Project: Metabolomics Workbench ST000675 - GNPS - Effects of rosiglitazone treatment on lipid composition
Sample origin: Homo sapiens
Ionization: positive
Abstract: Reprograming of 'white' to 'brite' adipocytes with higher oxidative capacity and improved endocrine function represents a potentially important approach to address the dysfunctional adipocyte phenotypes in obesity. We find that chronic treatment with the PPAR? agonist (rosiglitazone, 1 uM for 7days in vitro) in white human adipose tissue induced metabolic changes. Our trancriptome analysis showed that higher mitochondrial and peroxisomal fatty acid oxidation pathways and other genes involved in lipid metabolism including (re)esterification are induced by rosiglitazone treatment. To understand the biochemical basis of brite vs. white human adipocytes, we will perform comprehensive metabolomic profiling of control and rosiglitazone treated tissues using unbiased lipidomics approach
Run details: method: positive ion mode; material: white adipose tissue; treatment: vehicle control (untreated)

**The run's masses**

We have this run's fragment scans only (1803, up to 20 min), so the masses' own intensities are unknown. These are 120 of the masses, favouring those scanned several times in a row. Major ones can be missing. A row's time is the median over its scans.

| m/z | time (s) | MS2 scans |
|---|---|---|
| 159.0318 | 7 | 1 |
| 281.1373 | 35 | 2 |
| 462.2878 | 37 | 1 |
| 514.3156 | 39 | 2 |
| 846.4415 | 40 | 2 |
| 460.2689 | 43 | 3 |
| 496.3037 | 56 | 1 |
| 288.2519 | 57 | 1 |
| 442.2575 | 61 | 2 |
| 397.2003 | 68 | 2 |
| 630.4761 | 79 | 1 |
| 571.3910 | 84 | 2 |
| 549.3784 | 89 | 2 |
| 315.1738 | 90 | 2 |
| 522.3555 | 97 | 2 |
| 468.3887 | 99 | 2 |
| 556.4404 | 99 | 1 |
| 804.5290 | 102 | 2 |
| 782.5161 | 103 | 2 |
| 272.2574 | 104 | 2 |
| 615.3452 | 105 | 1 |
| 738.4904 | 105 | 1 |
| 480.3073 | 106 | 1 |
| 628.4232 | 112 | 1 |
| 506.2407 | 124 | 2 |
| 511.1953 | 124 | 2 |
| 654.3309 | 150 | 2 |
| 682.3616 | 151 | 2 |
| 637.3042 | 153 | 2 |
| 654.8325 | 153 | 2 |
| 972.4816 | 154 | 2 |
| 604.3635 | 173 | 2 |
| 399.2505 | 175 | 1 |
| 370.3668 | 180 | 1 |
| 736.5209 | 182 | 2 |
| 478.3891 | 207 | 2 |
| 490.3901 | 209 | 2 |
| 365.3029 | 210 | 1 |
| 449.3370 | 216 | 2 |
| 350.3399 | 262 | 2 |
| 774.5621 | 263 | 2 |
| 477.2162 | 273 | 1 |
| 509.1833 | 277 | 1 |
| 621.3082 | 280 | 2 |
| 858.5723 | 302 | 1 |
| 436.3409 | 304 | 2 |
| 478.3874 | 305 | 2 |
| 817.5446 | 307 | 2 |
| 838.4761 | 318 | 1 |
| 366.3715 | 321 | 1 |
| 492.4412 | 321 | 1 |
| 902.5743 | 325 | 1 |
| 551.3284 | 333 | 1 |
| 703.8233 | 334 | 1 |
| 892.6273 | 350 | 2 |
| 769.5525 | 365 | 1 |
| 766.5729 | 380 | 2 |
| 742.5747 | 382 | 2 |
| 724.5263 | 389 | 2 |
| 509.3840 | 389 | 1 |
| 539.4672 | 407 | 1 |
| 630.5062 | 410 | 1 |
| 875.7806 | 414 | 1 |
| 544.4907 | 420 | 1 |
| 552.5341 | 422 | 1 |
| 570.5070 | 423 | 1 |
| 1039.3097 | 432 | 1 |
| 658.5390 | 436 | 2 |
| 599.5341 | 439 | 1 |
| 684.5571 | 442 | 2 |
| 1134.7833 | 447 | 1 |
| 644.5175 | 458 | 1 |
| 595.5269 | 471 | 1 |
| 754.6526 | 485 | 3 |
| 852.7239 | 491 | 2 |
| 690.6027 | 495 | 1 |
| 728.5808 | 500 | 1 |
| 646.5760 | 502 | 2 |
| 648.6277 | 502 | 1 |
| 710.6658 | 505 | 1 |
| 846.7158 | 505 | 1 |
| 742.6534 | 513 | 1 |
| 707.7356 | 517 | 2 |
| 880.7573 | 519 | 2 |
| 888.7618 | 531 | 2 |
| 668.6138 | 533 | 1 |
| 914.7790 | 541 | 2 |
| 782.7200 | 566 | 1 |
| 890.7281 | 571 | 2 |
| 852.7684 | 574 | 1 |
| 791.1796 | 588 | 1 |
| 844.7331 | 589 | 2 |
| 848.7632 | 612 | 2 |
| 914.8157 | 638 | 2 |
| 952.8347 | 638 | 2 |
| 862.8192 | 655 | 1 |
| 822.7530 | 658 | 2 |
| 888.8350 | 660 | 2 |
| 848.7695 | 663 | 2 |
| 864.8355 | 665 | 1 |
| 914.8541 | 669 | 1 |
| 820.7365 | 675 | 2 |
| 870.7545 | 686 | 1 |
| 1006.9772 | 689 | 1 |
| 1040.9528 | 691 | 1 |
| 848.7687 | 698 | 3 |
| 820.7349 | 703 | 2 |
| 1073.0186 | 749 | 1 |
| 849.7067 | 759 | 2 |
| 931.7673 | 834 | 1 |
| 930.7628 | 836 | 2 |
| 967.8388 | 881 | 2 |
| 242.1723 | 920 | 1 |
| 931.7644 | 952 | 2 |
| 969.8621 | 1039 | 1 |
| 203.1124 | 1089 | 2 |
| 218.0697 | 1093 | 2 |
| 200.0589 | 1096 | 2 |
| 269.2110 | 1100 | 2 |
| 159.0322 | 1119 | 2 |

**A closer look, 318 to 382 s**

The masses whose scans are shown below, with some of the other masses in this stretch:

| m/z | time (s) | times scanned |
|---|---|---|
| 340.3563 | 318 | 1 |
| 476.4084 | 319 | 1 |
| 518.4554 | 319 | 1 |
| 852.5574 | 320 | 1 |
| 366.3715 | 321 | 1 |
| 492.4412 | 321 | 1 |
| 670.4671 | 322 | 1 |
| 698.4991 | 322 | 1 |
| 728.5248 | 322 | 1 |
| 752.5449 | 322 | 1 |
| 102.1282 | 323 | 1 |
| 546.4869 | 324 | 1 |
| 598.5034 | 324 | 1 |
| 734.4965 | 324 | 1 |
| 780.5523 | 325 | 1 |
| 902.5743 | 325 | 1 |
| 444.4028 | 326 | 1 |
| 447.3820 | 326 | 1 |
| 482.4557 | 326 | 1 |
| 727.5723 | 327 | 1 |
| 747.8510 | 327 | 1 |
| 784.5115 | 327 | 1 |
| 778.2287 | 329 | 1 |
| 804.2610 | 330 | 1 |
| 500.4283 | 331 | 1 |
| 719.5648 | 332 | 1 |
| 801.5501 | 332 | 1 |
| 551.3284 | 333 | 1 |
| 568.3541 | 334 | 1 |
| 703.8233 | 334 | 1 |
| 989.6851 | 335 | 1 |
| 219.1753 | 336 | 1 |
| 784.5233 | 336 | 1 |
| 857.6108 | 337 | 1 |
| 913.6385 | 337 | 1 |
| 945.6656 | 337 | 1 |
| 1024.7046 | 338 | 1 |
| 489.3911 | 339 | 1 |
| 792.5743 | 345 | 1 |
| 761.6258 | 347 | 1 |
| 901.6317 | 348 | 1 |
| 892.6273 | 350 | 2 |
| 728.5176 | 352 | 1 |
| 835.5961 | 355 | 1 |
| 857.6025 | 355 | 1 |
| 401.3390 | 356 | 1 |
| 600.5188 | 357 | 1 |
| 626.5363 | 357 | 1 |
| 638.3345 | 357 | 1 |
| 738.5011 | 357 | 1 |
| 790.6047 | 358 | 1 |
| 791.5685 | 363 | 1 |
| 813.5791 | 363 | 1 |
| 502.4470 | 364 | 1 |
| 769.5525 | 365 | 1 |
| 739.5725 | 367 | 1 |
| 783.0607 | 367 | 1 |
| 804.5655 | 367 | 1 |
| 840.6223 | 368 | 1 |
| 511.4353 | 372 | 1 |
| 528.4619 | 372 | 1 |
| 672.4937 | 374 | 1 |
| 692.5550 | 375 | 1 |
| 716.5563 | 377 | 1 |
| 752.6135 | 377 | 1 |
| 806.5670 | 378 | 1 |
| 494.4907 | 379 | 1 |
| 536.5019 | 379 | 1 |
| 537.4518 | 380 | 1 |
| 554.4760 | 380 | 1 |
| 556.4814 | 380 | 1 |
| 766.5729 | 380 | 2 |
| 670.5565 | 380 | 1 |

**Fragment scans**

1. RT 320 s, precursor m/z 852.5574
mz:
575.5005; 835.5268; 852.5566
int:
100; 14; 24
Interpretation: Composition C43H83NO13P+; not identified further. This scan alone may not settle the call.

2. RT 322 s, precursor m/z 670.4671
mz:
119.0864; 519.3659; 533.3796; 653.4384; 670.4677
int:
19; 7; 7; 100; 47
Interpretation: Ion C40H64NO7+, likely [M+NH4]+ of C40H60O7; structure open. (p = 0.79).
Assigned peaks:
  m/z 119.0864 C9H11+
  m/z 519.3659 C31H51O6+
  m/z 653.4384 C40H61O7+ loss of NH3
  m/z 670.4677 precursor

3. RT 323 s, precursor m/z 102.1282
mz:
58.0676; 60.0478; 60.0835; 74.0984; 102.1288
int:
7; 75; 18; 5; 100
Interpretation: Ion formula probably C6H16N+.

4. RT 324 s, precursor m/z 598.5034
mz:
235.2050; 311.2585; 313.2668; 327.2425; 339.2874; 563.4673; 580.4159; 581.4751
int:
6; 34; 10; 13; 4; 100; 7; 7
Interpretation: Ion C35H68NO6+, likely [M+NH4]+ of C35H64O6; structure open. (p = 0.97). Likely class: Glycerolipids.
Assigned peaks:
  m/z 235.2050 C16H27O+
  m/z 311.2585 C19H35O3+
  m/z 563.4673 C35H63O5+ loss of H2O + NH3
  m/z 581.4751 C35H65O6+ loss of NH3

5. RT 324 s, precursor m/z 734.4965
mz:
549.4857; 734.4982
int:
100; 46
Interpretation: Ion formula probably C38H73NO10P+. (p = 0.81). Likely class: Glycerophospholipids.
Assigned peaks:
  m/z 549.4857 C35H65O4+
  m/z 734.4982 precursor

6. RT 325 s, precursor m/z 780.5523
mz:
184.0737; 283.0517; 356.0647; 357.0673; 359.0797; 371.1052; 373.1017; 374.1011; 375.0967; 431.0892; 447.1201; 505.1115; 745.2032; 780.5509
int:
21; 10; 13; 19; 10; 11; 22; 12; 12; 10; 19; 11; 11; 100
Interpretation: Level 3: PC 36:5 | C44H78NO8P | [M+H]+.
Assigned peaks:
  m/z 184.0737 C5H15NO4P+
  m/z 283.0517 C16H12O3P+
  m/z 780.5509 precursor

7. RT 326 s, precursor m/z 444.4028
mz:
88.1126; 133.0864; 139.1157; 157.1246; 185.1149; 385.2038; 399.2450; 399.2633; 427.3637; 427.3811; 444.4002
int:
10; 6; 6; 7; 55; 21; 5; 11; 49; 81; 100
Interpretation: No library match. No confident formula. Small ions: 133.0864 C6H13O3+, 88.1126 C5H14N+.

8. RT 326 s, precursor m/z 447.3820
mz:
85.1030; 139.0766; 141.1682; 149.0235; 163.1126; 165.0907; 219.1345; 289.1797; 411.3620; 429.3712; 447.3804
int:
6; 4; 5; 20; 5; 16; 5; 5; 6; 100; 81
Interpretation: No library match. Formula candidates: C29H51O3+ 0.95. Top candidate: [M+H]+ of C29H50O3. If C29H51O3+: fragments: 429.3712 C29H49O2+, 411.3620 C29H47O+, 165.0907 C10H13O2+, 163.1126 C11H15O+. Mass differences fit H2O to 429.3712.

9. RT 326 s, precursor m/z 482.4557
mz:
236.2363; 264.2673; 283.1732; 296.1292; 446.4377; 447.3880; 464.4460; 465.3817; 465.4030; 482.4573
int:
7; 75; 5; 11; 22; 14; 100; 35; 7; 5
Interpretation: Tentatively the lipid Cer 30:1;O2 (C30H59NO3, [M+H]+).

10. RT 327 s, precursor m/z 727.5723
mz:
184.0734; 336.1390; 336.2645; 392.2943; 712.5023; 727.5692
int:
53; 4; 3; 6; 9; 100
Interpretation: Lipid: SM 36:3;O2 (C41H79N2O6P, [M+H]+). Only the total of carbons and double bonds is known.
Assigned peaks:
  m/z 184.0734 C5H15NO4P+
  m/z 727.5692 precursor

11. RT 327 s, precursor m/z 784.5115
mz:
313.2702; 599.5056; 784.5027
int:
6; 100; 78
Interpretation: phosphatidylserine; PS 36:4; C42H74NO10P; [M+H]+.
Assigned peaks:
  m/z 599.5056 C39H67O4+

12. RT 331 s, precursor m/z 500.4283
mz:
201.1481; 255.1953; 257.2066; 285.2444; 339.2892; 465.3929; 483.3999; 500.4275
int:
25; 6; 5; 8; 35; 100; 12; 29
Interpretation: [M+NH4]+ of DG 8:0_18:1, C29H54O5 (rule-based lipid annotation).
Assigned peaks:
  m/z 201.1481 C11H21O3+
  m/z 255.1953 C15H27O3+
  m/z 285.2444 C17H33O3+
  m/z 339.2892 C21H39O3+
  m/z 465.3929 C29H53O4+ loss of H2O + NH3
  m/z 500.4275 precursor

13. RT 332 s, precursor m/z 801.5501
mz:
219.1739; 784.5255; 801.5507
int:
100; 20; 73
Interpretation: Tentatively Irganox 3114, CC(C)(C)c1cc(Cn2c(=O)n(Cc3cc(C(C)(C)C)c(O)c(C(C)(C)C)c3)c(=O)n(Cc3cc(C(C)(C)C)c(O)c(C(C)(C)C)c3)c2=O)cc(C(C)(C)C)c1O (C48H69N3O6, [M+NH4]+). (p = 0.65). Likely class: Benzene and substituted derivatives.
Ranked candidates for C48H69N3O6 [M+NH4]+:
  0.65 Irganox 3114, CC(C)(C)c1cc(Cn2c(=O)n(Cc3cc(C(C)(C)C)c(O)c(C(C)(C)C)c3)c(=O)n(Cc3cc(C(C)(C)C)c(O)c(C(C)(C)C)c3)c2=O)cc(C(C)(C)C)c1O
  0.35 other
Assigned peaks:
  m/z 219.1739 C15H23O+
  m/z 784.5255 C48H70N3O6+ loss of NH3
  m/z 801.5507 precursor

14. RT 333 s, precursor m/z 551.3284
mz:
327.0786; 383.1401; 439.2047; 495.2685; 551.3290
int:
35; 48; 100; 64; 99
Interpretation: Tentatively bis(2,4-ditert-butylphenyl) phenyl phosphate, CC(C)(C)c1ccc(OP(=O)(Oc2ccccc2)Oc2ccc(C(C)(C)C)cc2C(C)(C)C)c(C(C)(C)C)c1 (C34H47O4P, [M+H]+). (p = 0.55). Likely class: Organic phosphoric acids and derivatives.
Ranked candidates for C34H47O4P [M+H]+:
  0.55 bis(2,4-ditert-butylphenyl) phenyl phosphate, CC(C)(C)c1ccc(OP(=O)(Oc2ccccc2)Oc2ccc(C(C)(C)C)cc2C(C)(C)C)c(C(C)(C)C)c1
  0.45 other
Assigned peaks:
  m/z 327.0786 C18H16O4P+
  m/z 383.1401 C22H24O4P+
  m/z 439.2047 C26H32O4P+
  m/z 495.2685 C30H40O4P+ loss of C4H8
  m/z 551.3290 precursor

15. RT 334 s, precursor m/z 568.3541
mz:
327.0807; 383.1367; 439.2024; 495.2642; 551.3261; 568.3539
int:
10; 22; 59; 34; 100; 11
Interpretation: Comes out with scan 14, and together they fit one molecule, C34H47O4P, as [M+H]+ there and [M+NH4]+ here. So this ion is probably C34H51NO4P+.
Ranked candidates for C34H47O4P [M+NH4]+:
  0.22 bis(2,4-ditert-butylphenyl) phenyl phosphate, CC(C)(C)c1ccc(OP(=O)(Oc2ccccc2)Oc2ccc(C(C)(C)C)cc2C(C)(C)C)c(C(C)(C)C)c1
  0.12 CC(C)(C)c1ccc(OP(=O)(Oc2ccc(C(C)(C)C)cc2)Oc2ccc(C(C)(C)C)cc2C(C)(C)C)cc1 (in silico)
  0.66 other
Assigned peaks:
  m/z 439.2024 C26H32O4P+
  m/z 495.2642 C30H40O4P+ loss of C4H11N
  m/z 551.3261 C34H48O4P+ loss of NH3
  m/z 568.3539 precursor

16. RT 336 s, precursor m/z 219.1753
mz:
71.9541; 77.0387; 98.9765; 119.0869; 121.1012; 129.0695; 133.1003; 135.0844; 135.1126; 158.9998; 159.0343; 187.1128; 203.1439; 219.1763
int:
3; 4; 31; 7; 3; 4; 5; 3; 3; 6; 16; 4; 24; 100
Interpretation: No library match. No confident formula. Small ions: 121.1012 C9H13+, 77.0387 C6H5+.

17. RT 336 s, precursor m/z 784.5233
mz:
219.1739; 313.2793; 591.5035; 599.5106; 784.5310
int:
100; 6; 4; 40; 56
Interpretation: Appears at about the same time as scan 13, and the two masses fit one molecule, C48H69N3O6, as [M+NH4]+ there and [M+H]+ here. The ion is then C48H70N3O6+.
Assigned peaks:
  m/z 219.1739 C15H23O+
  m/z 784.5310 precursor

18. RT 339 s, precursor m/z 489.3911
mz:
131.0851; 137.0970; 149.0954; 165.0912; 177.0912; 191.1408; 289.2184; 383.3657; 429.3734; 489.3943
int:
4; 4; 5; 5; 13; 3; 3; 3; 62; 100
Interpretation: Composition C31H53O4+; not identified further. (p = 0.98).
Assigned peaks:
  m/z 131.0851 C10H11+
  m/z 137.0970 C9H13O+
  m/z 149.0954 C10H13O+
  m/z 165.0912 C10H13O2+
  m/z 177.0912 C11H13O2+
  m/z 383.3657 C28H47+
  m/z 429.3734 C29H49O2+ loss of C2H4O2
  m/z 489.3943 precursor

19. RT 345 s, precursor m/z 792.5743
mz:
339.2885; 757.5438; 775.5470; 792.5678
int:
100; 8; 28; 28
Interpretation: Ion C42H83NO10P+, likely [M+NH4]+ of C42H79O10P; structure open. (p = 0.96). Likely class: Glycerophospholipids.
Assigned peaks:
  m/z 339.2885 C21H39O3+
  m/z 775.5470 C42H80O10P+ loss of NH3
  m/z 792.5678 precursor

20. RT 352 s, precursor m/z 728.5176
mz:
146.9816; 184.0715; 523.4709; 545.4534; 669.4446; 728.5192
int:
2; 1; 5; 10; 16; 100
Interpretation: Ion C38H76NNaO8P+, likely [M+Na]+ of C38H76NO8P; structure open. (p = 0.75). Likely class: Glycerophospholipids.
Assigned peaks:
  m/z 146.9816 C2H5NaO4P+
  m/z 545.4534 C33H62NaO4+
  m/z 669.4446 C35H67NaO8P+ loss of C3H9N
  m/z 728.5192 precursor

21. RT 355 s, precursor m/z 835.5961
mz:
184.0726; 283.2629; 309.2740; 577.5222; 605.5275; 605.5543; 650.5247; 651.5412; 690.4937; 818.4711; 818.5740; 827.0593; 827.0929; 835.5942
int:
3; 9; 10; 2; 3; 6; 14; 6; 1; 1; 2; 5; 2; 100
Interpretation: Ion formula probably C47H84N2O8P+. This ion alone may not settle the call. (p = 0.58).
Assigned peaks:
  m/z 184.0726 C5H15NO4P+
  m/z 283.2629 C18H35O2+
  m/z 818.5740 C47H81NO8P+ loss of NH3
  m/z 835.5942 precursor

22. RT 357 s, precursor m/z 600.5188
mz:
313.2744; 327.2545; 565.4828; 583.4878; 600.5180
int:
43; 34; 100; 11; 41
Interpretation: Ion formula probably C35H70NO6+.
Assigned peaks:
  m/z 313.2744 C19H37O3+
  m/z 327.2545 C19H35O4+
  m/z 565.4828 C35H65O5+ loss of H2O + NH3
  m/z 600.5180 precursor

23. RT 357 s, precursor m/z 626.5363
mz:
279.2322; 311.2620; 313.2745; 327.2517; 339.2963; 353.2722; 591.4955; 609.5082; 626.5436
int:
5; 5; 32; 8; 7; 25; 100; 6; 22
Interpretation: Ion formula probably C37H72NO6+.
Assigned peaks:
  m/z 279.2322 C18H31O2+
  m/z 313.2745 C19H37O3+
  m/z 327.2517 C19H35O4+
  m/z 591.4955 C37H67O5+ loss of H2O + NH3
  m/z 609.5082 C37H69O6+ loss of NH3
  m/z 626.5436 precursor

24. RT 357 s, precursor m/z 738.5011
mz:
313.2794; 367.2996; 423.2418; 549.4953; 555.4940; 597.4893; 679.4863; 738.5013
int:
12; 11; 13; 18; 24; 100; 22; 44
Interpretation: Level 3: PE 36:5 | C41H72NO8P | [M+H]+. Only the total of carbons and double bonds is known.
Assigned peaks:
  m/z 597.4893 C39H65O4+
  m/z 738.5013 precursor

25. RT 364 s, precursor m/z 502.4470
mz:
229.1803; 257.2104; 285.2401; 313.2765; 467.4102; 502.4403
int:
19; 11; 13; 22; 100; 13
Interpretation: Level 3: DG 26:0 | C29H56O5 | [M+NH4]+.
Assigned peaks:
  m/z 229.1803 C13H25O3+
  m/z 257.2104 C15H29O3+
  m/z 467.4102 C29H55O4+ loss of H2O + NH3

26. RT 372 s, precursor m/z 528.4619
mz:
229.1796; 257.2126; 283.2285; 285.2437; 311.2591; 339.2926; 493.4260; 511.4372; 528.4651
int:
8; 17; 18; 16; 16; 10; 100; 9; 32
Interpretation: Ion C31H62NO5+, likely [M+NH4]+ of C31H58O5; structure open. (p = 0.99). Likely class: Glycerolipids.
Assigned peaks:
  m/z 229.1796 C13H25O3+
  m/z 257.2126 C15H29O3+
  m/z 283.2285 C17H31O3+
  m/z 285.2437 C17H33O3+
  m/z 311.2591 C19H35O3+
  m/z 493.4260 C31H57O4+ loss of H2O + NH3
  m/z 511.4372 C31H59O5+ loss of NH3
  m/z 528.4651 precursor

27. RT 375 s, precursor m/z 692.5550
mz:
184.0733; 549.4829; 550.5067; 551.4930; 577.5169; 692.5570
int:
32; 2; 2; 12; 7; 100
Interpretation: ether phosphatidylcholine; PC O-30:0; C38H78NO7P; [M+H]+.
Assigned peaks:
  m/z 184.0733 C5H15NO4P+
  m/z 577.5169 C37H69O4+
  m/z 692.5570 precursor

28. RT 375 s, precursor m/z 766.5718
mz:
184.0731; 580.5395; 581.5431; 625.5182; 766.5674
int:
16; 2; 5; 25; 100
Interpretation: [M+H]+ of PC O-36:5, C44H80NO7P (rule-based lipid annotation).
Assigned peaks:
  m/z 184.0731 C5H15NO4P+
  m/z 766.5674 precursor

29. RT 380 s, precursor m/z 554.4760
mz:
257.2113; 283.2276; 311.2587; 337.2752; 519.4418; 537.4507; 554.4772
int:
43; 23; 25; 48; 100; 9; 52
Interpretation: Lipid: DG 30:2 (C33H60O5, [M+NH4]+). Only the total of carbons and double bonds is known.
Assigned peaks:
  m/z 257.2113 C15H29O3+
  m/z 283.2276 C17H31O3+
  m/z 311.2587 C19H35O3+
  m/z 337.2752 C21H37O3+
  m/z 519.4418 C33H59O4+ loss of H2O + NH3
  m/z 537.4507 C33H61O5+ loss of NH3
  m/z 554.4772 precursor

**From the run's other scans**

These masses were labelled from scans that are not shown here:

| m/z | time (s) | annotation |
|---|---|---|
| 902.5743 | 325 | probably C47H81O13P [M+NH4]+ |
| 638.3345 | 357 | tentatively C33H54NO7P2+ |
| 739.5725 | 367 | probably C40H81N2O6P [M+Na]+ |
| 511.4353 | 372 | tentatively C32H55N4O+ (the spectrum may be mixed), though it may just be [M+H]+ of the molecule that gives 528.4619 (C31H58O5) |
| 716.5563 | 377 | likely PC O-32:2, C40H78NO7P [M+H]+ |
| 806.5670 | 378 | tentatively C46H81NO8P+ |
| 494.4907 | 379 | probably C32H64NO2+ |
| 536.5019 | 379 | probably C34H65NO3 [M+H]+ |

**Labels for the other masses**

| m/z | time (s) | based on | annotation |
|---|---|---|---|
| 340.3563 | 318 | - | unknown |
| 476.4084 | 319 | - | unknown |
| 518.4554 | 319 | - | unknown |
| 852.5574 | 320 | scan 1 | probably C43H83NO13P+ |
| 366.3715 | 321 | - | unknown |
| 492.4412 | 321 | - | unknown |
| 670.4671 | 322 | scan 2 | probably C40H60O7 [M+NH4]+ |
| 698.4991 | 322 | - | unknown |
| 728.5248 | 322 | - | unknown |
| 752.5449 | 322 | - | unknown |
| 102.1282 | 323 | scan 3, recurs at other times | tentatively C6H16N+ (perhaps background, or a peak's tail) |
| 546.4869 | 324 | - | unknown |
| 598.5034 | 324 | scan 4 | probably C35H64O6 [M+NH4]+ |
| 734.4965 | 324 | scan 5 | tentatively C38H73NO10P+ |
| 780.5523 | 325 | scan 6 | PC 36:5, C44H78NO8P [M+H]+ |
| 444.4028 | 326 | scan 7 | unknown |
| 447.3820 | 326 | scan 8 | unknown |
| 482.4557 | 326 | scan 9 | tentatively Cer 30:1;O2, C30H59NO3 [M+H]+ |
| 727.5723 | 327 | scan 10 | SM 36:3;O2, C41H79N2O6P [M+H]+ |
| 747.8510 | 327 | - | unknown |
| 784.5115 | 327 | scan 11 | PS 36:4, C42H74NO10P [M+H]+ |
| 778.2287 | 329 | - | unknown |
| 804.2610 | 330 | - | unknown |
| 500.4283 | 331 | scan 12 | DG 8:0_18:1, C29H54O5 [M+NH4]+ |
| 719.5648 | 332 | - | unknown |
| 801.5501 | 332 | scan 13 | tentatively Irganox 3114, C48H69N3O6 [M+NH4]+, usually a lab contaminant |
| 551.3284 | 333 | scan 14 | tentatively bis(2,4-ditert-butylphenyl) phenyl phosphate, C34H47O4P [M+H]+, usually a lab contaminant |
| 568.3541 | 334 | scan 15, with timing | probably [M+NH4]+ of the molecule that gives 551.3284 (tentatively bis(2,4-ditert-butylphenyl) phenyl phosphate), usually a lab contaminant |
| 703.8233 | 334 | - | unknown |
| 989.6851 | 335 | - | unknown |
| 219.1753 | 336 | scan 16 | unknown |
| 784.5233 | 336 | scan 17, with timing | probably [M+H]+ of the molecule that gives 801.5501 (tentatively Irganox 3114), usually a lab contaminant |
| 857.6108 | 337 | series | likely an ethoxylated polymer, one of a series 44.026 Da apart in neutral mass |
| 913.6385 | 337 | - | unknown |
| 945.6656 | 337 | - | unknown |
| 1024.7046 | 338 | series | likely an ethoxylated polymer, one of a series 44.026 Da apart in neutral mass |
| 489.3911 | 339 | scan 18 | C31H53O4+ |
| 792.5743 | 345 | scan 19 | probably C42H79O10P [M+NH4]+ |
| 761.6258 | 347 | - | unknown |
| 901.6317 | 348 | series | likely an ethoxylated polymer, one of a series 44.026 Da apart in neutral mass |
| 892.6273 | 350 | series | likely an ethoxylated polymer, one of a series 44.026 Da apart in neutral mass |
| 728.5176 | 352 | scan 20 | probably C38H76NO8P [M+Na]+ |
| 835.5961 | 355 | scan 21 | tentatively C47H84N2O8P+ |
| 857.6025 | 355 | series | likely an ethoxylated polymer, one of a series 44.026 Da apart in neutral mass |
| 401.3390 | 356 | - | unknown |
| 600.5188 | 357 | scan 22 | tentatively C35H70NO6+ |
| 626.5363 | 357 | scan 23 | tentatively C37H72NO6+ |
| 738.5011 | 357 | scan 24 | PE 36:5, C41H72NO8P [M+H]+ |
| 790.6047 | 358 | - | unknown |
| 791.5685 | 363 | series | likely an ethoxylated polymer, one of a series 44.026 Da apart in neutral mass |
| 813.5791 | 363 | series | likely an ethoxylated polymer, one of a series 44.026 Da apart in neutral mass |
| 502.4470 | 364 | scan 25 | DG 26:0, C29H56O5 [M+NH4]+ |
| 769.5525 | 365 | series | likely an ethoxylated polymer, one of a series 44.026 Da apart in neutral mass |
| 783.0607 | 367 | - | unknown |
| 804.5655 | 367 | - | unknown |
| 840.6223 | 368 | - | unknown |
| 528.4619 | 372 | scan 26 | probably C31H58O5 [M+NH4]+ |
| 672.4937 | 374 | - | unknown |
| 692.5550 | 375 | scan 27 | PC O-30:0, C38H78NO7P [M+H]+ |
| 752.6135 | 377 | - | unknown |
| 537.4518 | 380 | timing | probably [M+H]+ of the molecule that gives 554.4760 (DG 30:2) |
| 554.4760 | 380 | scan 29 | DG 30:2, C33H60O5 [M+NH4]+ |
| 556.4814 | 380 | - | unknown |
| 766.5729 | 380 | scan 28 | PC O-36:5, C44H80NO7P [M+H]+ |
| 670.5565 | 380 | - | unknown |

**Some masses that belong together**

- At 332 s, 2 masses probably come from one molecule, tentatively Irganox 3114 (C48H69N3O6), usually a lab contaminant: 801.5501 [M+NH4]+ and 784.5233 [M+H]+.
- At 333 s, 2 masses probably come from one molecule, tentatively bis(2,4-ditert-butylphenyl) phenyl phosphate (C34H47O4P), usually a lab contaminant: 551.3284 [M+H]+ and 568.3541 [M+NH4]+.
- At 380 s, 2 masses probably come from one molecule, DG 30:2 (C33H60O5): 554.4760 [M+NH4]+ and 537.4518 [M+H]+.